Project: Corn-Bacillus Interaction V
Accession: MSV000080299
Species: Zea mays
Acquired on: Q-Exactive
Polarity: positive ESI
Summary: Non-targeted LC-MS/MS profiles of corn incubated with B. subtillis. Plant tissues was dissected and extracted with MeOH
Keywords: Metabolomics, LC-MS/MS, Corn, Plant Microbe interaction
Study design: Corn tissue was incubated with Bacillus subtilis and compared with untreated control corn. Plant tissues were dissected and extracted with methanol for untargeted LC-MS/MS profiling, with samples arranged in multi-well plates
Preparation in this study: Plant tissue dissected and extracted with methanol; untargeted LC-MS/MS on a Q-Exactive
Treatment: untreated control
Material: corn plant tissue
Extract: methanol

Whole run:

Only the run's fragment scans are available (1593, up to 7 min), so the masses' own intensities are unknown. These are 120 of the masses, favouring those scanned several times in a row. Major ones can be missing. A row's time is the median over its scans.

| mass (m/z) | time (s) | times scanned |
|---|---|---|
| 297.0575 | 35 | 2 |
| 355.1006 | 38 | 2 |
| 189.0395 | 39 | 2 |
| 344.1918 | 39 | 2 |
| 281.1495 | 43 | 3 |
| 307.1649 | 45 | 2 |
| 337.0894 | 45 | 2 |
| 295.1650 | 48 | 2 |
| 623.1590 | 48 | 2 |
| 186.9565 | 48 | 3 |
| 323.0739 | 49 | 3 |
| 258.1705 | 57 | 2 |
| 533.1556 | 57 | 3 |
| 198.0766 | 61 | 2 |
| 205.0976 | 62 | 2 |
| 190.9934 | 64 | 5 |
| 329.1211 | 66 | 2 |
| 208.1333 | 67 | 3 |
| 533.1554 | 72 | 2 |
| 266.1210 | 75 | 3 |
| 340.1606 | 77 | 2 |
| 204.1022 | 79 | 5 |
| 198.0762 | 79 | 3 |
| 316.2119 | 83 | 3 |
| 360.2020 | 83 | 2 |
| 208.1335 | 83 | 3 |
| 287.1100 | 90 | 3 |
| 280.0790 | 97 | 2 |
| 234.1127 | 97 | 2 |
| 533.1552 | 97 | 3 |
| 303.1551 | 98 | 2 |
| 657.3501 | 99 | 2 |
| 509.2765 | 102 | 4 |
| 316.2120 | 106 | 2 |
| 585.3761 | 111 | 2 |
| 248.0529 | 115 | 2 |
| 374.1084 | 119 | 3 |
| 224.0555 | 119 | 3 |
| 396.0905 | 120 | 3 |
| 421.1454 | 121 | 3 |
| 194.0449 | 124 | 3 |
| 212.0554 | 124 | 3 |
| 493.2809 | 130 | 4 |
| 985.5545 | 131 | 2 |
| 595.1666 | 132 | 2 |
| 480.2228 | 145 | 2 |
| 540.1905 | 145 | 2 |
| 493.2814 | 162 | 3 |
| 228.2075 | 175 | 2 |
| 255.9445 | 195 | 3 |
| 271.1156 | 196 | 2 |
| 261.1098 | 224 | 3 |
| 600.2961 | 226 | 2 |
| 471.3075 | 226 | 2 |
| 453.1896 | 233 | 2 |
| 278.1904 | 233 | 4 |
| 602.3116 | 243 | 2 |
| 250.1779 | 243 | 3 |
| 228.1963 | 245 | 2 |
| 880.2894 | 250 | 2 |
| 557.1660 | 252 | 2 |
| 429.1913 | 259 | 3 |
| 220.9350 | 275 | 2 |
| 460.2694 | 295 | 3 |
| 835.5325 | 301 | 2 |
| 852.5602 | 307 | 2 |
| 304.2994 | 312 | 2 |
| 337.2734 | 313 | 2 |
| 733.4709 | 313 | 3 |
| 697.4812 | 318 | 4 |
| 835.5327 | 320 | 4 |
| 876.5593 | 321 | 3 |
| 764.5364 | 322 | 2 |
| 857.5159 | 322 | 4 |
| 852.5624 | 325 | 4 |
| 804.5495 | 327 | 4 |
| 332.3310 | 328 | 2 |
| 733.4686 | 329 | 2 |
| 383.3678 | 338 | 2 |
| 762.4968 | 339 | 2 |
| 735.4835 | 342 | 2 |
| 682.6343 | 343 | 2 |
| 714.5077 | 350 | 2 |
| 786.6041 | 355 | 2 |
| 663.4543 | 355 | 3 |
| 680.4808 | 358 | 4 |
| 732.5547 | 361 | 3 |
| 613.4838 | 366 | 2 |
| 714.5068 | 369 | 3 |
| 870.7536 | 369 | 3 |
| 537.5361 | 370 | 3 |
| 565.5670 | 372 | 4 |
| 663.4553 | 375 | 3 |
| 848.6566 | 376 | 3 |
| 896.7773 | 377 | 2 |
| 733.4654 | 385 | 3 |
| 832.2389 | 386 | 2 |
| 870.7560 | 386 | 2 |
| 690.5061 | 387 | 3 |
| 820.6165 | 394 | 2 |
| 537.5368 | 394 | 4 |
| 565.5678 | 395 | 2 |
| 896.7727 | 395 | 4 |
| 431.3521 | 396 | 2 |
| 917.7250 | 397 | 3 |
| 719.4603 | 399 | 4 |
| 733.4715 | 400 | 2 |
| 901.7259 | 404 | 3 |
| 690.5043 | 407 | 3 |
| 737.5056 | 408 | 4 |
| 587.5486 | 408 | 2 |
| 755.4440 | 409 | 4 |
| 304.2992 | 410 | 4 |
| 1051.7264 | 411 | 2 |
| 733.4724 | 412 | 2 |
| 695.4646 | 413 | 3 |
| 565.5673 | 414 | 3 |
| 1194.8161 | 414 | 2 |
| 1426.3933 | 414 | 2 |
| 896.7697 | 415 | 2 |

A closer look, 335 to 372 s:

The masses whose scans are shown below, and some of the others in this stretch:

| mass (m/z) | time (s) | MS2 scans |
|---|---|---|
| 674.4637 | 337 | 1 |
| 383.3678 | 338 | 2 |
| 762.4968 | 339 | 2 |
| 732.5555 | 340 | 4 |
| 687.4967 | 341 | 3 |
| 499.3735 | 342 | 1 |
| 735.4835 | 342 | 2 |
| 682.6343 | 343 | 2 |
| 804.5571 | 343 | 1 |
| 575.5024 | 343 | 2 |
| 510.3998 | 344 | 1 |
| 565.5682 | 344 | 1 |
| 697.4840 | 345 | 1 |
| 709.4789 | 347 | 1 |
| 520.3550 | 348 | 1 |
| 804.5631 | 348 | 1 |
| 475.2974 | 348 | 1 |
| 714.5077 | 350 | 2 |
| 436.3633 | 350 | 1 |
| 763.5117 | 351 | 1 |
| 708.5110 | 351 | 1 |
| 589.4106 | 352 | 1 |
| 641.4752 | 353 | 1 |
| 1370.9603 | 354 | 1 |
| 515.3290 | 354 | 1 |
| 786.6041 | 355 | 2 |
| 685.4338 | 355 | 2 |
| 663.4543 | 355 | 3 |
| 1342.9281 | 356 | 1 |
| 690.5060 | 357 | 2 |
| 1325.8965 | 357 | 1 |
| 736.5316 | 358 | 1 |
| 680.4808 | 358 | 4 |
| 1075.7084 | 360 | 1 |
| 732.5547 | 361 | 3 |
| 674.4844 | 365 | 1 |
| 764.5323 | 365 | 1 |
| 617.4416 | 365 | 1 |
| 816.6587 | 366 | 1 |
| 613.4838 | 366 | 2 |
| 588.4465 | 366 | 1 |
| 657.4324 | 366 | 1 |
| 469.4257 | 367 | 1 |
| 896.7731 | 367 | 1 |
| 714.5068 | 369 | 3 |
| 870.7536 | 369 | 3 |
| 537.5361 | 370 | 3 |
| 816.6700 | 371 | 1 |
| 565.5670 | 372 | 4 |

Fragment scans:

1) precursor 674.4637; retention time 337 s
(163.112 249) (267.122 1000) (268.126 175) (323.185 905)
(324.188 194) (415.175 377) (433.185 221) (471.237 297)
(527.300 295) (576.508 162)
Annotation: [M+NH4]+ of C39H60O8, probably CC(C)(C)c1cc(CCC(=O)OCC(CO)(CO)COC(=O)CCc2cc(C(C)(C)C)c(O)c(C(C)(C)C)c2)cc(C(C)(C)C)c1O. Estimated probability 0.73.
Chance of each structure for C39H60O8 [M+NH4]+:
- CC(C)(C)c1cc(CCC(=O)OCC(CO)(CO)COC(=O)CCc2cc(C(C)(C)C)c(O)c(C(C)(C)C)c2)cc(C(C)(C)C)c1O 0.73
- none of these 0.27
Fragment ions:
- 433.185 = C23H29O8+
- 323.185 = C18H27O5+
- 267.122 = C14H19O5+
- 163.112 = C11H15O+

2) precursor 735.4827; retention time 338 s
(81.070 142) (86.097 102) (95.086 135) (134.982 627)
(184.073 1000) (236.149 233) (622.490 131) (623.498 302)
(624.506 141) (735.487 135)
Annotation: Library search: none. No formula scored well. Small ions: 95.086 C7H11+, 86.097 C5H12N+, 81.070 C6H9+.

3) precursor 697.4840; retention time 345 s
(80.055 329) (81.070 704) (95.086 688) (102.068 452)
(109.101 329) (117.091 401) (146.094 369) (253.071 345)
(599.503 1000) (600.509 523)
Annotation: C39H70O8P+; most likely C39H69O8P as [M+H]+. No structure assigned. A better scan would help confirm this. Estimated probability 0.72.
Fragment ions:
- 600.509 = C39H68O4+•
- 599.503 = C39H67O4+ loss of H3PO4
- 117.091 = C6H13O2+
- 109.101 = C8H13+
- 95.086 = C7H11+
- 81.070 = C6H9+

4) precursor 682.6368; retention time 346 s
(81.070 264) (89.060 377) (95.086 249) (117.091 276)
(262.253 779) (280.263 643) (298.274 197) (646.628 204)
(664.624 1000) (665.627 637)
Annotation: A weak lead: Cer 42:1;O4, C42H83NO5, [M+H]+. Estimated probability 0.58.
Fragment ions:
- 664.624 = C42H82NO4+ loss of H2O
- 298.274 = C18H36NO2+
- 280.263 = C18H34NO+
- 262.253 = C18H32N+
- 117.091 = C6H13O2+
- 95.086 = C7H11+
- 81.070 = C6H9+

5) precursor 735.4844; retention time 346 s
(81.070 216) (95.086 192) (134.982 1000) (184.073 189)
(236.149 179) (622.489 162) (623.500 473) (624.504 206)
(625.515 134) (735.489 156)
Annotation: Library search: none. No formula scored well. Small ions: 95.086 C7H11+, 81.070 C6H9+.

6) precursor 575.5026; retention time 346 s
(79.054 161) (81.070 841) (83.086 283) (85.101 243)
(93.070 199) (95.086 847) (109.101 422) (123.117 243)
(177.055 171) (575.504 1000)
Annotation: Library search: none. Formula candidates: C37H67O4+ 0.75. Under C37H67O4+: peaks explained: 177.055 C10H9O3+, 123.117 C9H15+, 109.101 C8H13+, 95.086 C7H11+, 93.070 C7H9+, 85.101 C6H13+, 83.086 C6H11+, 81.070 C6H9+, 79.054 C6H7+.

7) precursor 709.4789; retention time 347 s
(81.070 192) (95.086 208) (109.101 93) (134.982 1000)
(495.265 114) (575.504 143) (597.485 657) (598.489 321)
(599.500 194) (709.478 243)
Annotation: C38H71NaO8P+; most likely C38H71O8P as [M+Na]+. No structure assigned. Estimated probability 0.97. Class: Glycerophospholipids.
Chance of each structure for C38H71O8P [M+Na]+:
- CCCCCC=CCC=CCCCCCCCC(=O)OC(COC(=O)CCCCCCCCCCCCCCC)COP(=O)(O)OC 0.21
- CCCC=CCC=CCCCCCCCC(=O)OC(COC(=O)CCCCCCCCCCCCCCCCC)COP(=O)(O)OC 0.04
- CCCCCC=CCC=CCCCCCCCCCC(=O)OC(COC(=O)CCCCCCCCCCCCC)COP(=O)(O)OC 0.03
- CCCCCCC=CCC=CCCCCCCCC(=O)OC(COC(=O)CCCCCCCCCCCCCC)COP(=O)(O)OC 0.03
- none of these 0.69
Fragment ions:
- 709.478 = precursor
- 599.500 = C37H68NaO4+
- 134.982 = CH5NaO4P+
- 109.101 = C8H13+
- 95.086 = C7H11+
- 81.070 = C6H9+

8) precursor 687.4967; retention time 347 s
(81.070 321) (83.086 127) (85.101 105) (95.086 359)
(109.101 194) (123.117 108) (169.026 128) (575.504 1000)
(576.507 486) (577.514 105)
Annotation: C38H72O8P+; most likely C38H71O8P as [M+H]+. No structure assigned. Estimated probability 0.85.
Chance of each structure for C38H71O8P [M+H]+:
- CCCCCC=CCC=CCCCCCCCC(=O)OC(COC(=O)CCCCCCCCCCCCCCC)COP(=O)(O)OC 0.21
- CCCCCCCC=CCCCCCCCC(=O)OCC(COP(=O)(O)OC)OC(=O)CCCCCCCC=CCCCCCCC 0.05
- none of these 0.74
Fragment ions:
- 575.504 = C37H67O4+
- 169.026 = C4H10O5P+
- 123.117 = C9H15+
- 109.101 = C8H13+
- 95.086 = C7H11+
- 85.101 = C6H13+
- 83.086 = C6H11+
- 81.070 = C6H9+

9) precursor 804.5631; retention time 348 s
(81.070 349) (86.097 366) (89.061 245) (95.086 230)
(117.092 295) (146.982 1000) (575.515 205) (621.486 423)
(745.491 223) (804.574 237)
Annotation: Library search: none. No formula scored well. Precursor loses C3H9N to 745.491. Small ions: 89.061 C4H9O2+, 81.070 C6H9+. Commonly read as 89.061 (polyethylene glycol unit), though other structures fit.

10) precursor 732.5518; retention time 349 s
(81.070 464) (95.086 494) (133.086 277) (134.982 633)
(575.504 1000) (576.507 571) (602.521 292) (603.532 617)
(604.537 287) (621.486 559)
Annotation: C40H79NO8P+; most likely C40H78NO8P as [M+H]+. No structure assigned. Estimated probability 0.73.
Chance of each structure for C40H75O8P [M+NH4]+:
- CCCCCC=CCC=CCCCCCCCC(=O)OC(COC(=O)CCCCCCCCCCCCCCC)COP(=O)(O)OCCC 0.10
- CCCCCC=CCC=CCCCCCCCCCC(=O)OC(COC(=O)CCCCCCCCCCCCCCC)COP(=O)(O)OC 0.04
- CCCCCCCCC=CCCCCCCCC(=O)OCC(COP(=O)(O)OC)OC(=O)CCCCCCCC=CCCCCCCCC 0.04
- none of these 0.82
Fragment ions:
- 621.486 = C34H70O7P+
- 603.532 = C39H71O4+
- 575.504 = C37H67O4+
- 95.086 = C7H11+
- 81.070 = C6H9+

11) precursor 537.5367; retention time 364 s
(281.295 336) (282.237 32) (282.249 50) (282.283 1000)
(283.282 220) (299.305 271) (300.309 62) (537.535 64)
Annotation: Best ion formula, uncertain: C34H69N2O2+. The call may need more than this one scan. Some main peaks are unassigned, so the spectrum may be mixed.

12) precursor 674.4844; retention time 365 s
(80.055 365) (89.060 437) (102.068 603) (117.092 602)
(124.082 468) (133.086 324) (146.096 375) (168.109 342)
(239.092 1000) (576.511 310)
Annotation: Best ion formula, uncertain: C37H70O8P+. What was isolated is the M+1 isotope of that ion.

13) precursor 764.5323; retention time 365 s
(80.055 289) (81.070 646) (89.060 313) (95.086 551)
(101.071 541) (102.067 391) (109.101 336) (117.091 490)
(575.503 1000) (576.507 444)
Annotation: Best ion formula, uncertain: C40H77NO10P+.

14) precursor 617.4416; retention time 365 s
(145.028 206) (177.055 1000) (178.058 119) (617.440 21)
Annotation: Tentatively COc1cc(C=CC(=O)OCC2COC(=O)CCCCCCCCCCCCCCCCCCCCCCCO2)ccc1O or a related isomer (C37H60O7, [M+H]+). Estimated probability 0.51.
Chance of each structure:
- COc1cc(C=CC(=O)OCC2COC(=O)CCCCCCCCCCCCCCCCCCCCCCCO2)ccc1O as [M+H]+ 0.32
- COc1cc(C=CC(=O)OCCCCCCCCCCCCCCCCCCCCCCCC(=O)OCC(O)CO)ccc1O as [M+H-H2O]+ 0.09
- none of these 0.59
Fragment ions:
- 617.440 = precursor
- 177.055 = C10H9O3+
- 145.028 = C9H5O2+

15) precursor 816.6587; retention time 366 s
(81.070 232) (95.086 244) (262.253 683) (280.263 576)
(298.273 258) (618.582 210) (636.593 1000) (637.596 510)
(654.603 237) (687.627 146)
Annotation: C46H90NO10+; most likely C46H89NO10 as [M+H]+. No structure assigned. Estimated probability 0.84.
Fragment ions:
- 687.627 = C45H83O4+
- 654.603 = C40H80NO5+
- 637.596 = C44H77O2+
- 636.593 = C40H78NO4+
- 618.582 = C40H76NO3+
- 298.273 = C18H36NO2+
- 280.263 = C18H34NO+
- 262.253 = C18H32N+
- 95.086 = C7H11+
- 81.070 = C6H9+

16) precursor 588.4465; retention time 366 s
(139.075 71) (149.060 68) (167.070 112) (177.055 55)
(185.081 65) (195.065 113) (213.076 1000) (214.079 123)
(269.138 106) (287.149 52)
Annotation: C32H62NO8+; most likely C32H58O8 as [M+NH4]+. No structure assigned. Estimated probability 0.88.
Chance of each structure for C32H58O8 [M+NH4]+:
- tris(2-ethylhexyl) 2-acetyloxypropane-1,2,3-tricarboxylate, CCCCC(CC)COC(=O)CC(CC(=O)OCC(CC)CCCC)(OC(C)=O)C(=O)OCC(CC)CCCC 0.27
- none of these 0.73
Fragment ions:
- 287.149 = C14H23O6+
- 269.138 = C14H21O5+
- 213.076 = C10H13O5+
- 195.065 = C10H11O4+
- 185.081 = C9H13O4+
- 177.055 = C10H9O3+
- 167.070 = C9H11O3+
- 149.060 = C9H9O2+
- 139.075 = C8H11O2+

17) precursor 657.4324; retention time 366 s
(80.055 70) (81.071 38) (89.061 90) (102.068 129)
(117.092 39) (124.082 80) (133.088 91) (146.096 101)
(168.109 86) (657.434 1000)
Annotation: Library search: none. No formula scored well. Small ions: 146.096 C10H12N+, 89.061 C4H9O2+, 81.071 C6H9+. Commonly read as 89.061 (polyethylene glycol unit), though other structures fit.

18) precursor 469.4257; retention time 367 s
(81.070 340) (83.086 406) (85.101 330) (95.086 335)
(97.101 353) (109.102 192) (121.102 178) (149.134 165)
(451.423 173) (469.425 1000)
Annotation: A weak lead: MG 26:1, C29H56O4, [M+H]+. Estimated probability 0.51.
Fragment ions:
- 469.425 = precursor
- 109.102 = C8H13+
- 97.101 = C7H13+
- 95.086 = C7H11+
- 85.101 = C6H13+
- 83.086 = C6H11+
- 81.070 = C6H9+

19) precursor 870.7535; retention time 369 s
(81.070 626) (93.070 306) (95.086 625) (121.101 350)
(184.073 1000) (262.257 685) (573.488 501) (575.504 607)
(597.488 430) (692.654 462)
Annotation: Precursor ion composition C55H100NO6+; no structure assigned.
Fragment ions:
- 692.654 = C44H86NO4+
- 597.488 = C39H65O4+
- 575.504 = C37H67O4+
- 573.488 = C37H65O4+
- 121.101 = C9H13+
- 95.086 = C7H11+
- 93.070 = C7H9+
- 81.070 = C6H9+

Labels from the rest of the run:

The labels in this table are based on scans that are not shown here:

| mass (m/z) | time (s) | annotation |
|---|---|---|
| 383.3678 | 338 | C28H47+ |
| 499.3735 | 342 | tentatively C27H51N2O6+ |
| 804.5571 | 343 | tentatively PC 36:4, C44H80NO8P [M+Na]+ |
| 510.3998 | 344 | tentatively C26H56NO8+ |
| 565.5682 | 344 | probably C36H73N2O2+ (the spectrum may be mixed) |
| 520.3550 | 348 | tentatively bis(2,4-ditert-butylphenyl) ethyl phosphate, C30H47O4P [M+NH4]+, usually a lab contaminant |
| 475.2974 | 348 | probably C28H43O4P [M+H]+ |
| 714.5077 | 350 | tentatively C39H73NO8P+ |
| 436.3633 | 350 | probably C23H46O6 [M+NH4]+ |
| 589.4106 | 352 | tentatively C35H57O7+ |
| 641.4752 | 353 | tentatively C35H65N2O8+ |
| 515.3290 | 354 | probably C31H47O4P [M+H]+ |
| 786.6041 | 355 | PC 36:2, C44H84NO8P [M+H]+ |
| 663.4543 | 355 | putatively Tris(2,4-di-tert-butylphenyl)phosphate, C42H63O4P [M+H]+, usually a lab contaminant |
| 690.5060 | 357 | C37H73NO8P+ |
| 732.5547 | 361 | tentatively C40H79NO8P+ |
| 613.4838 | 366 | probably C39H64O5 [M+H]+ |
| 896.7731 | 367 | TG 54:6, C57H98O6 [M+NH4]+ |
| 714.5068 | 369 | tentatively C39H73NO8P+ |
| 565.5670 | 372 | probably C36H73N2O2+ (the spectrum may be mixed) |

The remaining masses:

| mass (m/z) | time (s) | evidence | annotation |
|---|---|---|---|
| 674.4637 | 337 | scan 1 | likely CC(C)(C)c1cc(CCC(=O)OCC(CO)(CO)COC(=O)CCc2cc(C(C)(C)C)c(O)c(C(C)(C)C)c2)cc(C(C)(C)C)c1O, C39H60O8 [M+NH4]+, usually a lab contaminant |
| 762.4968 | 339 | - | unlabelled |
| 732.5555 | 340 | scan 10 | probably C40H78NO8P [M+H]+ |
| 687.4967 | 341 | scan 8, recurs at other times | probably C38H71O8P [M+H]+ (perhaps background, or a peak's tail) |
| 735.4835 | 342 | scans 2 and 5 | unlabelled |
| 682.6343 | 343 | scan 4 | tentatively Cer 42:1;O4, C42H83NO5 [M+H]+ |
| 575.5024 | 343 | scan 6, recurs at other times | unlabelled (perhaps background, or a peak's tail) |
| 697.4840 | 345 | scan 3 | probably C39H69O8P [M+H]+ |
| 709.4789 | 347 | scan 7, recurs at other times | probably C38H71O8P [M+Na]+ (perhaps background, or a peak's tail) |
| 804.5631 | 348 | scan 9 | unlabelled |
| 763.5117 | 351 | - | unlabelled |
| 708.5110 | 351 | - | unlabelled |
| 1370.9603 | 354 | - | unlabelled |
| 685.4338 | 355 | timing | probably [M+Na]+ of the molecule that gives 663.4543 (putatively Tris(2,4-di-tert-butylphenyl)phosphate), usually a lab contaminant |
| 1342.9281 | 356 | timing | probably [2M+NH4]+ of the molecule that gives 663.4543 (putatively Tris(2,4-di-tert-butylphenyl)phosphate), usually a lab contaminant |
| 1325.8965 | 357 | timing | probably [2M+H]+ of the molecule that gives 663.4543 (putatively Tris(2,4-di-tert-butylphenyl)phosphate), usually a lab contaminant |
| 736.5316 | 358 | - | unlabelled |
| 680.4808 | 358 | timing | probably [M+NH4]+ of the molecule that gives 663.4543 (putatively Tris(2,4-di-tert-butylphenyl)phosphate), usually a lab contaminant |
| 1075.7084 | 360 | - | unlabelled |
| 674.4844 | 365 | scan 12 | perhaps an isotope peak of C37H70O8P+ |
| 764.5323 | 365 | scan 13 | perhaps an isotope peak of C40H77NO10P+ |
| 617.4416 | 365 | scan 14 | tentatively COc1cc(C=CC(=O)OCC2COC(=O)CCCCCCCCCCCCCCCCCCCCCCCO2)ccc1O or an isomer, C37H60O7 [M+H]+ |
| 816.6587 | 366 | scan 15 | probably C46H89NO10 [M+H]+ |
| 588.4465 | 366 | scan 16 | probably C32H58O8 [M+NH4]+ |
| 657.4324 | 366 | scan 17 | unlabelled |
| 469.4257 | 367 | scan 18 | tentatively MG 26:1, C29H56O4 [M+H]+ |
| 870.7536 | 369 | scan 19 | C55H100NO6+ |
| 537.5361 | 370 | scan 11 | tentatively C34H69N2O2+ (the spectrum may be mixed) |
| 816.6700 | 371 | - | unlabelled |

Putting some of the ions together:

- At 355 s, 5 masses probably come from one molecule, putatively Tris(2,4-di-tert-butylphenyl)phosphate (C42H63O4P), usually a lab contaminant: 663.4543 [M+H]+, 685.4338 [M+Na]+, 680.4808 [M+NH4]+, 1325.8965 [2M+H]+ and 1342.9281 [2M+NH4]+.